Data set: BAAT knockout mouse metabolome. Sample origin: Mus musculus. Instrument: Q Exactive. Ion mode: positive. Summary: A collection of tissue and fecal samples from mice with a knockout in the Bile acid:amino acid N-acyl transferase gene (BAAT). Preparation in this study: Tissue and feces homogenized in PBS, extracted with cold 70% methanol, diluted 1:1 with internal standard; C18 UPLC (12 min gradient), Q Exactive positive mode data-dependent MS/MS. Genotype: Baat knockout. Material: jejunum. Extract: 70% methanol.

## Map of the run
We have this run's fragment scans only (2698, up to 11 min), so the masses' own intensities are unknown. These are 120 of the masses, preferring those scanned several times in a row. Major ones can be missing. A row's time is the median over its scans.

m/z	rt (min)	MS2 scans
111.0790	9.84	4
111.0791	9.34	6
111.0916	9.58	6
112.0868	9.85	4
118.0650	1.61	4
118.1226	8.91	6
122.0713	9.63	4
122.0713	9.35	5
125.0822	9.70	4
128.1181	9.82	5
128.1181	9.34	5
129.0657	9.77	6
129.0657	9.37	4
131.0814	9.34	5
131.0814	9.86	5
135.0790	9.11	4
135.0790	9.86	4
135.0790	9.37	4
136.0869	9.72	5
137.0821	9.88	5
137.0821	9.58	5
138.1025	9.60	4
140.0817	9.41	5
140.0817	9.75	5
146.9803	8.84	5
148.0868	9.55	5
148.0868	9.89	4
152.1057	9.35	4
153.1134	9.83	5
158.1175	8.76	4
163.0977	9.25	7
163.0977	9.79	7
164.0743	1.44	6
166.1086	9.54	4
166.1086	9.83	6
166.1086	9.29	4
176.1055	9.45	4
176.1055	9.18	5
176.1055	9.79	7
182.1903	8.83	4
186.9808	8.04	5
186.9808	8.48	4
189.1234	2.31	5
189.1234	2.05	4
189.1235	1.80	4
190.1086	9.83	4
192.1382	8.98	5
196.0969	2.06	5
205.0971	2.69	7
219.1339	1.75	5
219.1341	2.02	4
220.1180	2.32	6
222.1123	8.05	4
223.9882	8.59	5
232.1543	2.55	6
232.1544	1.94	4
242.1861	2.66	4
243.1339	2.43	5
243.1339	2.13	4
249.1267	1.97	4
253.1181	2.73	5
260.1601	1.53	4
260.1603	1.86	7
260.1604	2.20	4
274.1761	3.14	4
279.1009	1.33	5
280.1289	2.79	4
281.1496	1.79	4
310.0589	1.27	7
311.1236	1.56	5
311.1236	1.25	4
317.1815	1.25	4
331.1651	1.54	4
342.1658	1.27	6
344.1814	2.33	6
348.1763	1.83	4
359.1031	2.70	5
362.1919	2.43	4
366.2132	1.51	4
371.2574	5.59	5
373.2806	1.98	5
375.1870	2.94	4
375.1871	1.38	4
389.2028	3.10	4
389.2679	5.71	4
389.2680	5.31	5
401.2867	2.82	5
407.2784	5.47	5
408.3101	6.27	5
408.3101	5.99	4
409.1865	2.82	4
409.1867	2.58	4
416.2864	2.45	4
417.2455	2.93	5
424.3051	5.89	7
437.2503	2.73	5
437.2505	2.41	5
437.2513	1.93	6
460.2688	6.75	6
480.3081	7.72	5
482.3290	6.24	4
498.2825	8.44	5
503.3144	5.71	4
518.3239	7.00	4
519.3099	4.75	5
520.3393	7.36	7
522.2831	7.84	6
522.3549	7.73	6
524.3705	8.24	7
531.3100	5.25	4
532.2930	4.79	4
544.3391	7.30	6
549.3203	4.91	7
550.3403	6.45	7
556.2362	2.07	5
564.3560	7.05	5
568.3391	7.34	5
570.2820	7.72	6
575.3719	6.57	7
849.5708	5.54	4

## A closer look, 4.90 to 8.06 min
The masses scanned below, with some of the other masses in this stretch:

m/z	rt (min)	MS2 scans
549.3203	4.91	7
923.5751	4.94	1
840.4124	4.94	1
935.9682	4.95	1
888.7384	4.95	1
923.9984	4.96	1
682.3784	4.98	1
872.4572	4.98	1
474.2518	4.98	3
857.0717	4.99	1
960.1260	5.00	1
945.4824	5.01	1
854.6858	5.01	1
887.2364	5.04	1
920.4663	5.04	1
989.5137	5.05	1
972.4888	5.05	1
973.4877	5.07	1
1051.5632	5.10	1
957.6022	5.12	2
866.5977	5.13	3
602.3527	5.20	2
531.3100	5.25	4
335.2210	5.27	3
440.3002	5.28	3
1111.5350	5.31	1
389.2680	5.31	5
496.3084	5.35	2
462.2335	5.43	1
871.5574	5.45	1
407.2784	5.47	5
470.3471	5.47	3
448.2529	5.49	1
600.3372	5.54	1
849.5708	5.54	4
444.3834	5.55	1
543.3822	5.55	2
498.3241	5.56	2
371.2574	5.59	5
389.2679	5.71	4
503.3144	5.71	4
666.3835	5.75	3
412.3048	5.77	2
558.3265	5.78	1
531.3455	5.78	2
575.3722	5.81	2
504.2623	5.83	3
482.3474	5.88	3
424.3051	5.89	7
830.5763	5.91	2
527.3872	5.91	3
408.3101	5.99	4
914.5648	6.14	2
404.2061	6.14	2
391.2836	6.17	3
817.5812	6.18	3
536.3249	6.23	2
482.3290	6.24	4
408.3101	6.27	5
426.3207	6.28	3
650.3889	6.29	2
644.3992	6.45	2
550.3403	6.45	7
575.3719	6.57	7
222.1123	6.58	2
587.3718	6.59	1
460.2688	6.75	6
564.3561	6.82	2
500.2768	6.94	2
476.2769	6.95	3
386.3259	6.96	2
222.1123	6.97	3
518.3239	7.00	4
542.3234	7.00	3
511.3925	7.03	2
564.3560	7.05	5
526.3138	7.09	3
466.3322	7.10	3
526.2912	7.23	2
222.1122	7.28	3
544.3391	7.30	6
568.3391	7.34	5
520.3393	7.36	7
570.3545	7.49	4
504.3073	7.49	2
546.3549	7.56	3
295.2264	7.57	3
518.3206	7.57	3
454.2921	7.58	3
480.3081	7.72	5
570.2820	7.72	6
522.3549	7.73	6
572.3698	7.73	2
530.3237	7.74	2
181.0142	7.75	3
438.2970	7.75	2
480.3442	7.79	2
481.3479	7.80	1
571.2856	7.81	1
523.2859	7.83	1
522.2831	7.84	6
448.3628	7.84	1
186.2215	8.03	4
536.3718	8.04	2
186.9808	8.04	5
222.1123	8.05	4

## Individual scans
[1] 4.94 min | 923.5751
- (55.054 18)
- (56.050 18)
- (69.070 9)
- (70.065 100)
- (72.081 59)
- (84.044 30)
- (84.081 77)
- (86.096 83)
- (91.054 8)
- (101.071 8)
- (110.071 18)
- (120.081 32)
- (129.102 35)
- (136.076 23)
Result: Fragments with one fitting formula: 136.076 C8H10NO+, 129.102 C6H13N2O+, 120.081 C8H10N+, 110.071 C5H8N3+, 101.071 C4H9N2O+, 91.054 C7H7+, 86.096 C5H12N+, 84.081 C5H10N+, 84.044 C4H6NO+, 72.081 C4H10N+, 70.065 C4H8N+, 69.070 C5H9+, 56.050 C3H6N+, 55.054 C4H7+.

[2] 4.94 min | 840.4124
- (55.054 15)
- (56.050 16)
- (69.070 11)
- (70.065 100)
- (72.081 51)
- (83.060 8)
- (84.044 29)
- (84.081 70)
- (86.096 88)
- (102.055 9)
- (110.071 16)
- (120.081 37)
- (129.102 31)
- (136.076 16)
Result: Fragments with one fitting formula: 136.076 C8H10NO+, 129.102 C6H13N2O+, 120.081 C8H10N+, 110.071 C5H8N3+, 102.055 C4H8NO2+, 86.096 C5H12N+, 84.081 C5H10N+, 84.044 C4H6NO+, 83.060 C4H7N2+, 72.081 C4H10N+, 70.065 C4H8N+, 69.070 C5H9+, 56.050 C3H6N+, 55.054 C4H7+.

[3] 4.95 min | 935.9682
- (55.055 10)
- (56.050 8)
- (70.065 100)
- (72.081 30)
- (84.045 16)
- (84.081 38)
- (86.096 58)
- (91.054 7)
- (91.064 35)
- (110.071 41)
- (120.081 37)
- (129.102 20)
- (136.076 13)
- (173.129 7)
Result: Fragments with one fitting formula: 136.076 C8H10NO+, 129.102 C6H13N2O+, 120.081 C8H10N+, 110.071 C5H8N3+, 91.054 C7H7+, 86.096 C5H12N+, 84.081 C5H10N+, 84.045 C4H6NO+, 72.081 C4H10N+, 70.065 C4H8N+, 56.050 C3H6N+, 55.055 C4H7+.

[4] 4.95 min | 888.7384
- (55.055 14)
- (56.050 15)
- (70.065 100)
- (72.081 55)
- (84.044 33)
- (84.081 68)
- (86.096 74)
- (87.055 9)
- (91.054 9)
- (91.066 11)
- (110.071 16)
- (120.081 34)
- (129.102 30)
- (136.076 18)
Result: Fragments with one fitting formula: 136.076 C8H10NO+, 129.102 C6H13N2O+, 120.081 C8H10N+, 110.071 C5H8N3+, 91.054 C7H7+, 87.055 C3H7N2O+, 86.096 C5H12N+, 84.081 C5H10N+, 84.044 C4H6NO+, 72.081 C4H10N+, 70.065 C4H8N+, 56.050 C3H6N+, 55.055 C4H7+.

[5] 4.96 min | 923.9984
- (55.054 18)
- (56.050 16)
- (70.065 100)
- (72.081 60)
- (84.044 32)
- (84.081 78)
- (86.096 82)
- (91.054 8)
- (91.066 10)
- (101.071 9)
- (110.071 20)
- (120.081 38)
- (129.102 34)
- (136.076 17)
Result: Fragments with one fitting formula: 136.076 C8H10NO+, 129.102 C6H13N2O+, 120.081 C8H10N+, 110.071 C5H8N3+, 101.071 C4H9N2O+, 91.054 C7H7+, 86.096 C5H12N+, 84.081 C5H10N+, 84.044 C4H6NO+, 72.081 C4H10N+, 70.065 C4H8N+, 56.050 C3H6N+, 55.054 C4H7+.

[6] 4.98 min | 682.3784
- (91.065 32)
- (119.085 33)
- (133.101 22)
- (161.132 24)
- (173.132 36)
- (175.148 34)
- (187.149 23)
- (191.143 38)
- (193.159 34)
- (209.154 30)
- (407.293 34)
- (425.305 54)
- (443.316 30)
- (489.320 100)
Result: C35H56NO12+; most likely C35H52O12 as [M+NH4]+. No structure assigned.
Peak assignments:
119.085 = C9H11+
133.101 = C10H13+
161.132 = C12H17+
173.132 = C13H17+
175.148 = C13H19+
187.149 = C14H19+
191.143 = C13H19O+
193.159 = C13H21O+
209.154 = C13H21O2+
407.293 = C28H39O2+
425.305 = C28H41O3+
443.316 = C28H43O4+
489.320 = C29H45O6+

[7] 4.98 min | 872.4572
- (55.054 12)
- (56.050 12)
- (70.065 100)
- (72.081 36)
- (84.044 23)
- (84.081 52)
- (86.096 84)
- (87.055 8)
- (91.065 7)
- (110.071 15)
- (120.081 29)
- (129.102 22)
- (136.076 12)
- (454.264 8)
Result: Best ion formula, uncertain: C46H62N7O10+. This ion alone may not settle the call.
Peak assignments:
55.054 = C4H7+
56.050 = C3H6N+
70.065 = C4H8N+
72.081 = C4H10N+
84.044 = C4H6NO+
84.081 = C5H10N+
86.096 = C5H12N+
87.055 = C3H7N2O+
110.071 = C5H8N3+
120.081 = C8H10N+
129.102 = C6H13N2O+
136.076 = C8H10NO+

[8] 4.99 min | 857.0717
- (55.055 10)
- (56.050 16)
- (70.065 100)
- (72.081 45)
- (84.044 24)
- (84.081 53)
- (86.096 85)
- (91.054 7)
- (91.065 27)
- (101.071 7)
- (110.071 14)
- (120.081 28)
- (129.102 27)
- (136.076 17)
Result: Fragments with one fitting formula: 136.076 C8H10NO+, 129.102 C6H13N2O+, 120.081 C8H10N+, 110.071 C5H8N3+, 101.071 C4H9N2O+, 91.054 C7H7+, 86.096 C5H12N+, 84.081 C5H10N+, 84.044 C4H6NO+, 72.081 C4H10N+, 70.065 C4H8N+, 56.050 C3H6N+, 55.055 C4H7+.

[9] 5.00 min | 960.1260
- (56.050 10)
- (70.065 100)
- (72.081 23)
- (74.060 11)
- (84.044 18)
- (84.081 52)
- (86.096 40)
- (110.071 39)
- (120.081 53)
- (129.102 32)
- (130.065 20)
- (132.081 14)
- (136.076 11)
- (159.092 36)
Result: Fragments with one fitting formula: 159.092 C10H11N2+, 136.076 C8H10NO+, 132.081 C9H10N+, 130.065 C9H8N+, 129.102 C6H13N2O+, 120.081 C8H10N+, 110.071 C5H8N3+, 86.096 C5H12N+, 84.081 C5H10N+, 84.044 C4H6NO+, 74.060 C3H8NO+, 72.081 C4H10N+, 70.065 C4H8N+, 56.050 C3H6N+.

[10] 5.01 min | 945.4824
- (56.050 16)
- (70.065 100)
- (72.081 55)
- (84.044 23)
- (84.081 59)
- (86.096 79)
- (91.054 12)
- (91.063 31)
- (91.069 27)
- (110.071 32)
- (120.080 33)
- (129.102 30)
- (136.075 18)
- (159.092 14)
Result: Fragments with one fitting formula: 159.092 C10H11N2+, 136.075 C8H10NO+, 129.102 C6H13N2O+, 120.080 C8H10N+, 110.071 C5H8N3+, 91.054 C7H7+, 86.096 C5H12N+, 84.081 C5H10N+, 84.044 C4H6NO+, 72.081 C4H10N+, 70.065 C4H8N+, 56.050 C3H6N+.

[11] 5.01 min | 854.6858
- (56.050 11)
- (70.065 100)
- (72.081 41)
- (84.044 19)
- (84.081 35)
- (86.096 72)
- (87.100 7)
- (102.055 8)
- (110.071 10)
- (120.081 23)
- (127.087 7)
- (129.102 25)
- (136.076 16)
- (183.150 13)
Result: Fragments with one fitting formula: 127.087 C6H11N2O+, 120.081 C8H10N+, 110.071 C5H8N3+, 102.055 C4H8NO2+, 86.096 C5H12N+, 84.081 C5H10N+, 84.044 C4H6NO+, 72.081 C4H10N+, 70.065 C4H8N+, 56.050 C3H6N+.

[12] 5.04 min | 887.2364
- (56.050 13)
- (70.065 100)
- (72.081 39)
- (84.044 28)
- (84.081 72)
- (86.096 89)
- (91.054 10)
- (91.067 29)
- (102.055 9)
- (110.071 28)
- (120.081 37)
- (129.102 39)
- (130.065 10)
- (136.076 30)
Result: Fragments with one fitting formula: 136.076 C8H10NO+, 130.065 C9H8N+, 129.102 C6H13N2O+, 120.081 C8H10N+, 110.071 C5H8N3+, 102.055 C4H8NO2+, 91.054 C7H7+, 86.096 C5H12N+, 84.081 C5H10N+, 84.044 C4H6NO+, 72.081 C4H10N+, 70.065 C4H8N+, 56.050 C3H6N+.

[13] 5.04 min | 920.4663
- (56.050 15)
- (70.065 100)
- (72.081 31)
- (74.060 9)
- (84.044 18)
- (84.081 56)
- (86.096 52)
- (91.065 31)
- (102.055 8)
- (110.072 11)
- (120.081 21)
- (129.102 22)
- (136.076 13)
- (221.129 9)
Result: Fragments with one fitting formula: 136.076 C8H10NO+, 129.102 C6H13N2O+, 120.081 C8H10N+, 102.055 C4H8NO2+, 86.096 C5H12N+, 84.081 C5H10N+, 84.044 C4H6NO+, 74.060 C3H8NO+, 72.081 C4H10N+, 70.065 C4H8N+, 56.050 C3H6N+.

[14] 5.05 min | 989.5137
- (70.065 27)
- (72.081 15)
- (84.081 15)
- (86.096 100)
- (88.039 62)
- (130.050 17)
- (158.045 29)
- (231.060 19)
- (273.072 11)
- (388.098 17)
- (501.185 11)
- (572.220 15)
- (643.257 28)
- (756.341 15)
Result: Best ion formula, uncertain: C47H73N8O15+. This ion alone may not settle the call.
Peak assignments:
70.065 = C4H8N+
72.081 = C4H10N+
84.081 = C5H10N+
86.096 = C5H12N+
88.039 = C3H6NO2+
130.050 = C5H8NO3+
158.045 = C6H8NO4+
231.060 = C8H11N2O6+
572.220 = C23H34N5O12+
756.341 = C32H50N7O14+

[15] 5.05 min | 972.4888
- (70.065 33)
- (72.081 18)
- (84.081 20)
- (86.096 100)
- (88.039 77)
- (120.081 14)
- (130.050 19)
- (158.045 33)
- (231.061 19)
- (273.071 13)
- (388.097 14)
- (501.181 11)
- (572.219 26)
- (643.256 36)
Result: Best ion formula, uncertain: C50H67N8O12+. What was isolated is the M+1 isotope of that ion.

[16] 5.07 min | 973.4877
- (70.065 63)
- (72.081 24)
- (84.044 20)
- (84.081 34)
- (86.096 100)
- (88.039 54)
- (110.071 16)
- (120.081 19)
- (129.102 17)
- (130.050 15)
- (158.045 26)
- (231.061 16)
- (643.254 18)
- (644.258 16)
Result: Fragments with one fitting formula: 158.045 C6H8NO4+, 130.050 C5H8NO3+, 129.102 C6H13N2O+, 120.081 C8H10N+, 110.071 C5H8N3+, 88.039 C3H6NO2+, 86.096 C5H12N+, 84.081 C5H10N+, 84.044 C4H6NO+, 72.081 C4H10N+, 70.065 C4H8N+.

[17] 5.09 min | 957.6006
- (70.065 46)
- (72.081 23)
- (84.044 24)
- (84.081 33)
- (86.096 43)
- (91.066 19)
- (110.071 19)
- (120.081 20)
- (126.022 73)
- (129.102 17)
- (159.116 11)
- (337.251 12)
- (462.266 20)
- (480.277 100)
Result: Fragments with one fitting formula: 159.116 C12H15+, 129.102 C6H13N2O+, 120.081 C8H10N+, 110.071 C5H8N3+, 86.096 C5H12N+, 84.081 C5H10N+, 84.044 C4H6NO+, 72.081 C4H10N+, 70.065 C4H8N+.

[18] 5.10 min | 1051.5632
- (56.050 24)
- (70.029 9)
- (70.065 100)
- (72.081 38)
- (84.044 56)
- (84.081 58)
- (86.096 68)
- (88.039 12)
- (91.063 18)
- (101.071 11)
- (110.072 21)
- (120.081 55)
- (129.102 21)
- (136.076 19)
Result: Fragments with one fitting formula: 136.076 C8H10NO+, 129.102 C6H13N2O+, 120.081 C8H10N+, 110.072 C5H8N3+, 101.071 C4H9N2O+, 88.039 C3H6NO2+, 86.096 C5H12N+, 84.081 C5H10N+, 84.044 C4H6NO+, 72.081 C4H10N+, 70.065 C4H8N+, 70.029 C3H4NO+, 56.050 C3H6N+.

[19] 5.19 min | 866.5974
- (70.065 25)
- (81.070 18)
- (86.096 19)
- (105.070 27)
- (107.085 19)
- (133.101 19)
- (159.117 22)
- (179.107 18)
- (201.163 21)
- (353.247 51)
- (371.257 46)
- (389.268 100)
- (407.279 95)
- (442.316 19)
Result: Composition C48H84NO12+; not identified further. This ion alone may not settle the call.
Peak assignments:
70.065 = C4H8N+
81.070 = C6H9+
86.096 = C5H12N+
105.070 = C8H9+
107.085 = C8H11+
133.101 = C10H13+
159.117 = C12H15+
179.107 = C11H15O2+
201.163 = C15H21+
353.247 = C24H33O2+
371.257 = C24H35O3+
389.268 = C24H37O4+
407.279 = C24H39O5+
442.316 = C24H44NO6+

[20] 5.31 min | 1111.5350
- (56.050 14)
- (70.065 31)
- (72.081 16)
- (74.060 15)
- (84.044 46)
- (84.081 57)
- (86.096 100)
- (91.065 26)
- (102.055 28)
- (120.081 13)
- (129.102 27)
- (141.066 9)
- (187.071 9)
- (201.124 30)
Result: Fragments with one fitting formula: 141.066 C6H9N2O2+, 129.102 C6H13N2O+, 120.081 C8H10N+, 102.055 C4H8NO2+, 86.096 C5H12N+, 84.081 C5H10N+, 84.044 C4H6NO+, 74.060 C3H8NO+, 72.081 C4H10N+, 70.065 C4H8N+, 56.050 C3H6N+.

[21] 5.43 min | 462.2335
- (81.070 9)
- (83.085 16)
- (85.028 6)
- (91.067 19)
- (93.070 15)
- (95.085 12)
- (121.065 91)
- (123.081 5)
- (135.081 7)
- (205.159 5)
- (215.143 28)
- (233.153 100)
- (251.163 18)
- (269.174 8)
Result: C21H36NO10+; most likely C21H32O10 as [M+NH4]+. No structure assigned.
Peak assignments:
81.070 = C6H9+
83.085 = C6H11+
85.028 = C4H5O2+
93.070 = C7H9+
95.085 = C7H11+
121.065 = C8H9O+
123.081 = C8H11O+
205.159 = C14H21O+
215.143 = C15H19O+
233.153 = C15H21O2+
251.163 = C15H23O3+
269.174 = C15H25O4+

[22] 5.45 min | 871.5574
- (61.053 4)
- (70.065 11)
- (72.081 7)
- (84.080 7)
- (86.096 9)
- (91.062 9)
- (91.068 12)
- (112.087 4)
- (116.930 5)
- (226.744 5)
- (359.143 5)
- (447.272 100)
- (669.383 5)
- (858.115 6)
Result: Fragments with one fitting formula: 86.096 C5H12N+, 84.080 C5H10N+, 72.081 C4H10N+, 70.065 C4H8N+.

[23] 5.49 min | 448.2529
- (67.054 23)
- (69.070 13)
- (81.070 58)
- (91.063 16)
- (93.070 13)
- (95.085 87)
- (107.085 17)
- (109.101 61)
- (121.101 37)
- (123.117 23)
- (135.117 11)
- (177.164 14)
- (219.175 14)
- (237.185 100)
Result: C21H38NO9+; most likely C21H34O9 as [M+NH4]+. No structure assigned.
Peak assignments:
67.054 = C5H7+
69.070 = C5H9+
81.070 = C6H9+
93.070 = C7H9+
95.085 = C7H11+
107.085 = C8H11+
109.101 = C8H13+
121.101 = C9H13+
123.117 = C9H15+
135.117 = C10H15+
177.164 = C13H21+
219.175 = C15H23O+
237.185 = C15H25O2+

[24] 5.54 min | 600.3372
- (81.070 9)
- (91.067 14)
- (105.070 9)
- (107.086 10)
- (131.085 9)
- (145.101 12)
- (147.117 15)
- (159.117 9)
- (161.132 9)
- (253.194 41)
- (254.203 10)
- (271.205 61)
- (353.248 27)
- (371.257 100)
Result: C30H50NO11+; most likely C30H46O11 as [M+NH4]+. No structure assigned.
Peak assignments:
81.070 = C6H9+
105.070 = C8H9+
107.086 = C8H11+
131.085 = C10H11+
145.101 = C11H13+
147.117 = C11H15+
159.117 = C12H15+
161.132 = C12H17+
254.203 = C19H26+•
271.205 = C19H27O+
371.257 = C24H35O3+

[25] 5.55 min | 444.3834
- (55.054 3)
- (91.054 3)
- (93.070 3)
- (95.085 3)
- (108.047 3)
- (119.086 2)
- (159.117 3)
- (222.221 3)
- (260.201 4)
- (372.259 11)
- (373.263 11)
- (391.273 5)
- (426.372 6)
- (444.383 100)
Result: Best ion formula, uncertain: C29H50NO2+.
Peak assignments:
55.054 = C4H7+
91.054 = C7H7+
93.070 = C7H9+
95.085 = C7H11+
119.086 = C9H11+
159.117 = C12H15+
222.221 = C15H28N+
260.201 = C17H26NO+
426.372 = C29H48NO+ (loss of H2O)
444.383 = C29H50NO2+ (precursor)

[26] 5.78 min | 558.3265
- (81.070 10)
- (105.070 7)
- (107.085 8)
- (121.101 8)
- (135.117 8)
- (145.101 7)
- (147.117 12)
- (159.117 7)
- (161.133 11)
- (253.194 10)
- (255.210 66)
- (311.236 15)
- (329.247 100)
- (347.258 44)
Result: C28H48NO10+; most likely C28H44O10 as [M+NH4]+. No structure assigned.
Peak assignments:
81.070 = C6H9+
105.070 = C8H9+
107.085 = C8H11+
121.101 = C9H13+
135.117 = C10H15+
145.101 = C11H13+
147.117 = C11H15+
159.117 = C12H15+
161.133 = C12H17+
253.194 = C19H25+
255.210 = C19H27+
329.247 = C22H33O2+
347.258 = C22H35O3+

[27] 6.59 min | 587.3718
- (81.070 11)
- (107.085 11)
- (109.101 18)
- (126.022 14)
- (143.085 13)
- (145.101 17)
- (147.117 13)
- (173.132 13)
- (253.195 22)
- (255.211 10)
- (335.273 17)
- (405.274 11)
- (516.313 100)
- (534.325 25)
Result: C30H55N2O7S+; most likely C30H51NO7S as [M+NH4]+. No structure assigned.
Peak assignments:
81.070 = C6H9+
107.085 = C8H11+
109.101 = C8H13+
126.022 = C2H8NO3S+
143.085 = C11H11+
145.101 = C11H13+
147.117 = C11H15+
173.132 = C13H17+
253.195 = C19H25+
255.211 = C19H27+
335.273 = C17H39N2O2S+
405.274 = C23H37N2O4+
516.313 = C30H46NO4S+
534.325 = C30H48NO5S+ (loss of 2 H2O + NH3)

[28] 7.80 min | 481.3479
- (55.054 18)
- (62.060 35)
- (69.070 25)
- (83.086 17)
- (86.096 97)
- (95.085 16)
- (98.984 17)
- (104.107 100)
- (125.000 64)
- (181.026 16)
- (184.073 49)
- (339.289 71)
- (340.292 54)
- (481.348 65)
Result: A weak lead: LPC O-16:1, C24H50NO6P, [M+H]+. What was isolated is the M+1 isotope of that ion.

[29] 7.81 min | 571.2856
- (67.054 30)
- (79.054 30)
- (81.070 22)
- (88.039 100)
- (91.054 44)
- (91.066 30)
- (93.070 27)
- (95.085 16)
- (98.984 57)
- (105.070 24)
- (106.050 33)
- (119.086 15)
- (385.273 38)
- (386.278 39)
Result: A weak lead: LPS 22:6, C28H44NO9P, [M+H]+. What was isolated is the M+1 isotope of that ion.

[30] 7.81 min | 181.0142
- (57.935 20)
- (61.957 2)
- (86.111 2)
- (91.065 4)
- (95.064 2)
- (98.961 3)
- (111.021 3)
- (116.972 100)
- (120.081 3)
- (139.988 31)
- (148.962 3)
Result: Likely inorganic or metal-containing ion.

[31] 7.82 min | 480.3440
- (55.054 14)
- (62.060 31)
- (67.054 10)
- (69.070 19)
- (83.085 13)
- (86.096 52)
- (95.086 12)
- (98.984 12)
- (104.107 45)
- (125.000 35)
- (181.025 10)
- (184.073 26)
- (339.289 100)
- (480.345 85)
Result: Probably LPC O-16:1, C24H50NO6P, as [M+H]+.
Peak assignments:
55.054 = C4H7+
62.060 = C2H8NO+
67.054 = C5H7+
69.070 = C5H9+
83.085 = C6H11+
86.096 = C5H12N+
95.086 = C7H11+
98.984 = H4O4P+
104.107 = C5H14NO+
125.000 = C2H6O4P+
181.025 = C5H10O5P+
184.073 = C5H15NO4P+
339.289 = C21H39O3+
480.345 = C24H51NO6P+ (precursor)

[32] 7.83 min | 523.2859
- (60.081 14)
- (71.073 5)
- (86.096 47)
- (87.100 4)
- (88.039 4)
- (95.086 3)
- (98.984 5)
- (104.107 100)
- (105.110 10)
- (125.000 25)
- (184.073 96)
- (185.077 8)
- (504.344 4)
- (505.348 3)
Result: Probably LPS 18:2, C24H44NO9P, as [M+H]+. What was isolated is the M+1 isotope of that ion.

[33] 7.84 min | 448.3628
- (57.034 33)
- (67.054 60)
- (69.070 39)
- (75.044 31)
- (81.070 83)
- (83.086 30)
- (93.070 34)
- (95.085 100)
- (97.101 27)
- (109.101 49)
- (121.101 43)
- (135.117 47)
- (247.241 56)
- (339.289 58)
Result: [M+NH4]+ of C24H46O6; a weak lead is Diglyceryl monooleate, CCCCCCCCC=CCCCCCCCC(=O)OCC(O)COCC(O)CO or something close to it.
Candidates for C24H46O6 [M+NH4]+, with the chance of each:
28% Diglyceryl monooleate, CCCCCCCCC=CCCCCCCCC(=O)OCC(O)COCC(O)CO
9% [2-(2,3-dihydroxypropoxy)-3-hydroxypropyl] octadec-9-enoate, CCCCCCCCC=CCCCCCCCC(=O)OCC(CO)OCC(O)CO
6% CCCCCCCCC=CCCCCCCCC(=O)OC(CO)COCC(O)CO
57% other
Peak assignments:
57.034 = C3H5O+
67.054 = C5H7+
69.070 = C5H9+
75.044 = C3H7O2+
81.070 = C6H9+
83.086 = C6H11+
93.070 = C7H9+
95.085 = C7H11+
97.101 = C7H13+
109.101 = C8H13+
121.101 = C9H13+
135.117 = C10H15+
339.289 = C21H39O3+

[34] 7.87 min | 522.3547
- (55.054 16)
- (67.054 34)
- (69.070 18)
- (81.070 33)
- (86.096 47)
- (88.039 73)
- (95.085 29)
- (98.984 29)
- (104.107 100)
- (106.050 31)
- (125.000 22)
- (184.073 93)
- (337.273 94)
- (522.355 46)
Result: LPC 18:1, C26H52NO7P, [M+H]+; lysophosphatidylcholine by its class-specific fragments.
Peak assignments:
55.054 = C4H7+
67.054 = C5H7+
69.070 = C5H9+
81.070 = C6H9+
86.096 = C5H12N+
88.039 = C3H6NO2+
95.085 = C7H11+
98.984 = H4O4P+
104.107 = C5H14NO+
106.050 = C3H8NO3+
125.000 = C2H6O4P+
184.073 = C5H15NO4P+
337.273 = C21H37O3+
522.355 = C26H53NO7P+ (precursor)

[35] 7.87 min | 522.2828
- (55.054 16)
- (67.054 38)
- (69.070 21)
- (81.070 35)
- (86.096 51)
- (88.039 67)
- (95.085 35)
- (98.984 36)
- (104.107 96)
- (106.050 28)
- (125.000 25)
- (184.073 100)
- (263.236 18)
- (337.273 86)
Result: Probably LPS 18:2, C24H44NO9P, as [M+H]+. A better scan would help confirm this.
Peak assignments:
55.054 = C4H7+
67.054 = C5H7+
69.070 = C5H9+
81.070 = C6H9+
86.096 = C5H12N+
88.039 = C3H6NO2+
95.085 = C7H11+
98.984 = H4O4P+
104.107 = C5H14NO+
106.050 = C3H8NO3+
125.000 = C2H6O4P+
184.073 = C5H15NO4P+
263.236 = C18H31O+
337.273 = C21H37O3+

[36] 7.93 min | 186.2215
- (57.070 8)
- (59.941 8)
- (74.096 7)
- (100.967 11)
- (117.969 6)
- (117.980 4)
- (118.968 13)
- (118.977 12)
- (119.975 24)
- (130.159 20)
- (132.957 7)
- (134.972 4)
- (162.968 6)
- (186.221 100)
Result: Composition C12H28N+; not identified further.

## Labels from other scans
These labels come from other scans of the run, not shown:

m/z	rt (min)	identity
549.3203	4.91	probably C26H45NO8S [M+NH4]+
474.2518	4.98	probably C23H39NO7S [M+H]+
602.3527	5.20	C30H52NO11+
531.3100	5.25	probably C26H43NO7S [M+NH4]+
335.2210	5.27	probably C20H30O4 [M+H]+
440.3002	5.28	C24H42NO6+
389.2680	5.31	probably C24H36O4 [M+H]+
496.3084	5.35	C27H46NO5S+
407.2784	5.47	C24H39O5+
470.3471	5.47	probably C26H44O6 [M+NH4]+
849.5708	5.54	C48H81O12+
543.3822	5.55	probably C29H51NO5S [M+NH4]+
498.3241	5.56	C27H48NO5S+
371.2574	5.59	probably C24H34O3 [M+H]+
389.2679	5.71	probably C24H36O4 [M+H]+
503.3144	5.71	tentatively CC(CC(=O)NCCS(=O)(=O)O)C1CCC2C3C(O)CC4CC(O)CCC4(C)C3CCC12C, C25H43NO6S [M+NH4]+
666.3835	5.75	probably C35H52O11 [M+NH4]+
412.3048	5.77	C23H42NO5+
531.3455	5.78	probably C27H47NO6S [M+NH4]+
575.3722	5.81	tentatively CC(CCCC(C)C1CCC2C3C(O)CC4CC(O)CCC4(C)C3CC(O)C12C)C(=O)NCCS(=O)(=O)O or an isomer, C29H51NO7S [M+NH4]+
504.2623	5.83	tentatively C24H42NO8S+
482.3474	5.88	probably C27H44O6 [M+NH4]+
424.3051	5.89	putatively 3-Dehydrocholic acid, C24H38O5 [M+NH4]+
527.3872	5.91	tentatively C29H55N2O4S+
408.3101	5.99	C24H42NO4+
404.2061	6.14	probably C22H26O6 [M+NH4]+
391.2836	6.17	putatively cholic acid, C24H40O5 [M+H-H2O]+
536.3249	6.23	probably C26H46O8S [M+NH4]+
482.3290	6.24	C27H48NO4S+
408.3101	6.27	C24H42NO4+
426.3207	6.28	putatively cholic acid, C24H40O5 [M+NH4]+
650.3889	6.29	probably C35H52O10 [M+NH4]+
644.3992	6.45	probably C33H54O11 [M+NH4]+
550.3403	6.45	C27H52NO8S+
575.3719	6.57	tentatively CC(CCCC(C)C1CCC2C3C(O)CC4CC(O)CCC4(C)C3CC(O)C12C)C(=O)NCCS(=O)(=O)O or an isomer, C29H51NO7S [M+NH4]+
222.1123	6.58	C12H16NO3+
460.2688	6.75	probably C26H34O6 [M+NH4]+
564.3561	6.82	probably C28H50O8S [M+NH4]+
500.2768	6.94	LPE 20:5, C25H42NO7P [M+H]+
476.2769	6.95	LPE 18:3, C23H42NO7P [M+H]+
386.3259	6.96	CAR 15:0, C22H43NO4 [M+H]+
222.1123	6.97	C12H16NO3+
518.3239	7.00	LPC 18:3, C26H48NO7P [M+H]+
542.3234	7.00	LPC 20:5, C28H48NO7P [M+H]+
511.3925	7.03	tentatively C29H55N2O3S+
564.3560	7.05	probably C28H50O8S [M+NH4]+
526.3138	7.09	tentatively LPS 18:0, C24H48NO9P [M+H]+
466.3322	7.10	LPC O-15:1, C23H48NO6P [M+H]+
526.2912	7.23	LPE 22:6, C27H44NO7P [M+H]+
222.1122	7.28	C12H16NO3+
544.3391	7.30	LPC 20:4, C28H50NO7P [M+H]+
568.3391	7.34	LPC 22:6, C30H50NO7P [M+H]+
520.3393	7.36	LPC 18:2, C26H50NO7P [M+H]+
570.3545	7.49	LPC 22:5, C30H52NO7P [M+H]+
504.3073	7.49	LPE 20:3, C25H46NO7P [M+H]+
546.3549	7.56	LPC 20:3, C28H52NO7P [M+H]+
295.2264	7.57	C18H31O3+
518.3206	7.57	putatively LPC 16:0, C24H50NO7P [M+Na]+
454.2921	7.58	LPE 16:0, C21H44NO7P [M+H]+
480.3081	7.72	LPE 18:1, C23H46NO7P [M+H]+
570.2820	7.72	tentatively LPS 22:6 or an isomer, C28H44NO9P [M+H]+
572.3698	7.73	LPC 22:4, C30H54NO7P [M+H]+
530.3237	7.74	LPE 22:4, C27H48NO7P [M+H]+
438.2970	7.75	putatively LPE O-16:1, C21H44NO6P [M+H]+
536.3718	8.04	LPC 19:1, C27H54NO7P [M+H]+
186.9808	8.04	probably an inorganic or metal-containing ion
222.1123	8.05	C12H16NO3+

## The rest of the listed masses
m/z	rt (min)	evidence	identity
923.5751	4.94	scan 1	unknown
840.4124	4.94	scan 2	unknown
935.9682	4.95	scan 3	unknown
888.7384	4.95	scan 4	unknown
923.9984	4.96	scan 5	unknown
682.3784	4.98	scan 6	probably C35H52O12 [M+NH4]+
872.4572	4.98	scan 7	tentatively C46H62N7O10+
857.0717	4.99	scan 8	unknown
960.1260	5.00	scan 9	unknown
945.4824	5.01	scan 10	unknown
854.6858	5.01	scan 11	unknown
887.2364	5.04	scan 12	unknown
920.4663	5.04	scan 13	unknown
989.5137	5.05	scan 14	tentatively C47H73N8O15+
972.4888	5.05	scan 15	perhaps an isotope peak of C50H67N8O12+
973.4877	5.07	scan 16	unknown
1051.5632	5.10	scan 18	unknown
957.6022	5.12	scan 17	unknown
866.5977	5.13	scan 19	probably C48H84NO12+
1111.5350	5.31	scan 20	unknown
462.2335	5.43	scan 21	probably C21H32O10 [M+NH4]+
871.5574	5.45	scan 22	unknown
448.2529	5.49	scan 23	probably C21H34O9 [M+NH4]+
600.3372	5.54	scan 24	probably C30H46O11 [M+NH4]+
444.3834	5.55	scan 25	tentatively C29H50NO2+
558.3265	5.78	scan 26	probably C28H44O10 [M+NH4]+
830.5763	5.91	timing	probably [2M+NH4]+ of the molecule that gives 424.3051 (putatively 3-Dehydrocholic acid)
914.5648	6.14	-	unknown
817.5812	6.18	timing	probably [2M+H]+ of the molecule that gives 391.2836 (putatively cholic acid)
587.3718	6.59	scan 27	probably C30H51NO7S [M+NH4]+
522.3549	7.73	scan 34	LPC 18:1, C26H52NO7P [M+H]+
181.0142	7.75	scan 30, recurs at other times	probably an inorganic or metal-containing ion (perhaps background, or a peak's tail)
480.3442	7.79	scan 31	likely LPC O-16:1, C24H50NO6P [M+H]+
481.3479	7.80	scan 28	perhaps an isotope peak of C24H51NO6P+
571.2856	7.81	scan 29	perhaps an isotope peak of C28H45NO9P+
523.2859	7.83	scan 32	perhaps an isotope peak of C24H45NO9P+
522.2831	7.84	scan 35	likely LPS 18:2, C24H44NO9P [M+H]+
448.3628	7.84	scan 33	tentatively Diglyceryl monooleate or an isomer, C24H46O6 [M+NH4]+
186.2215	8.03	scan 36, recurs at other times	probably C12H28N+ (perhaps background, or a peak's tail)

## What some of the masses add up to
- At 5.89 min, 2 masses probably come from one molecule, putatively 3-Dehydrocholic acid (C24H38O5): 424.3051 [M+NH4]+ and 830.5763 [2M+NH4]+.
- At 6.17 min, 2 masses probably come from one molecule, putatively cholic acid (C24H40O5): 391.2836 [M+H-H2O]+ and 817.5812 [2M+H]+.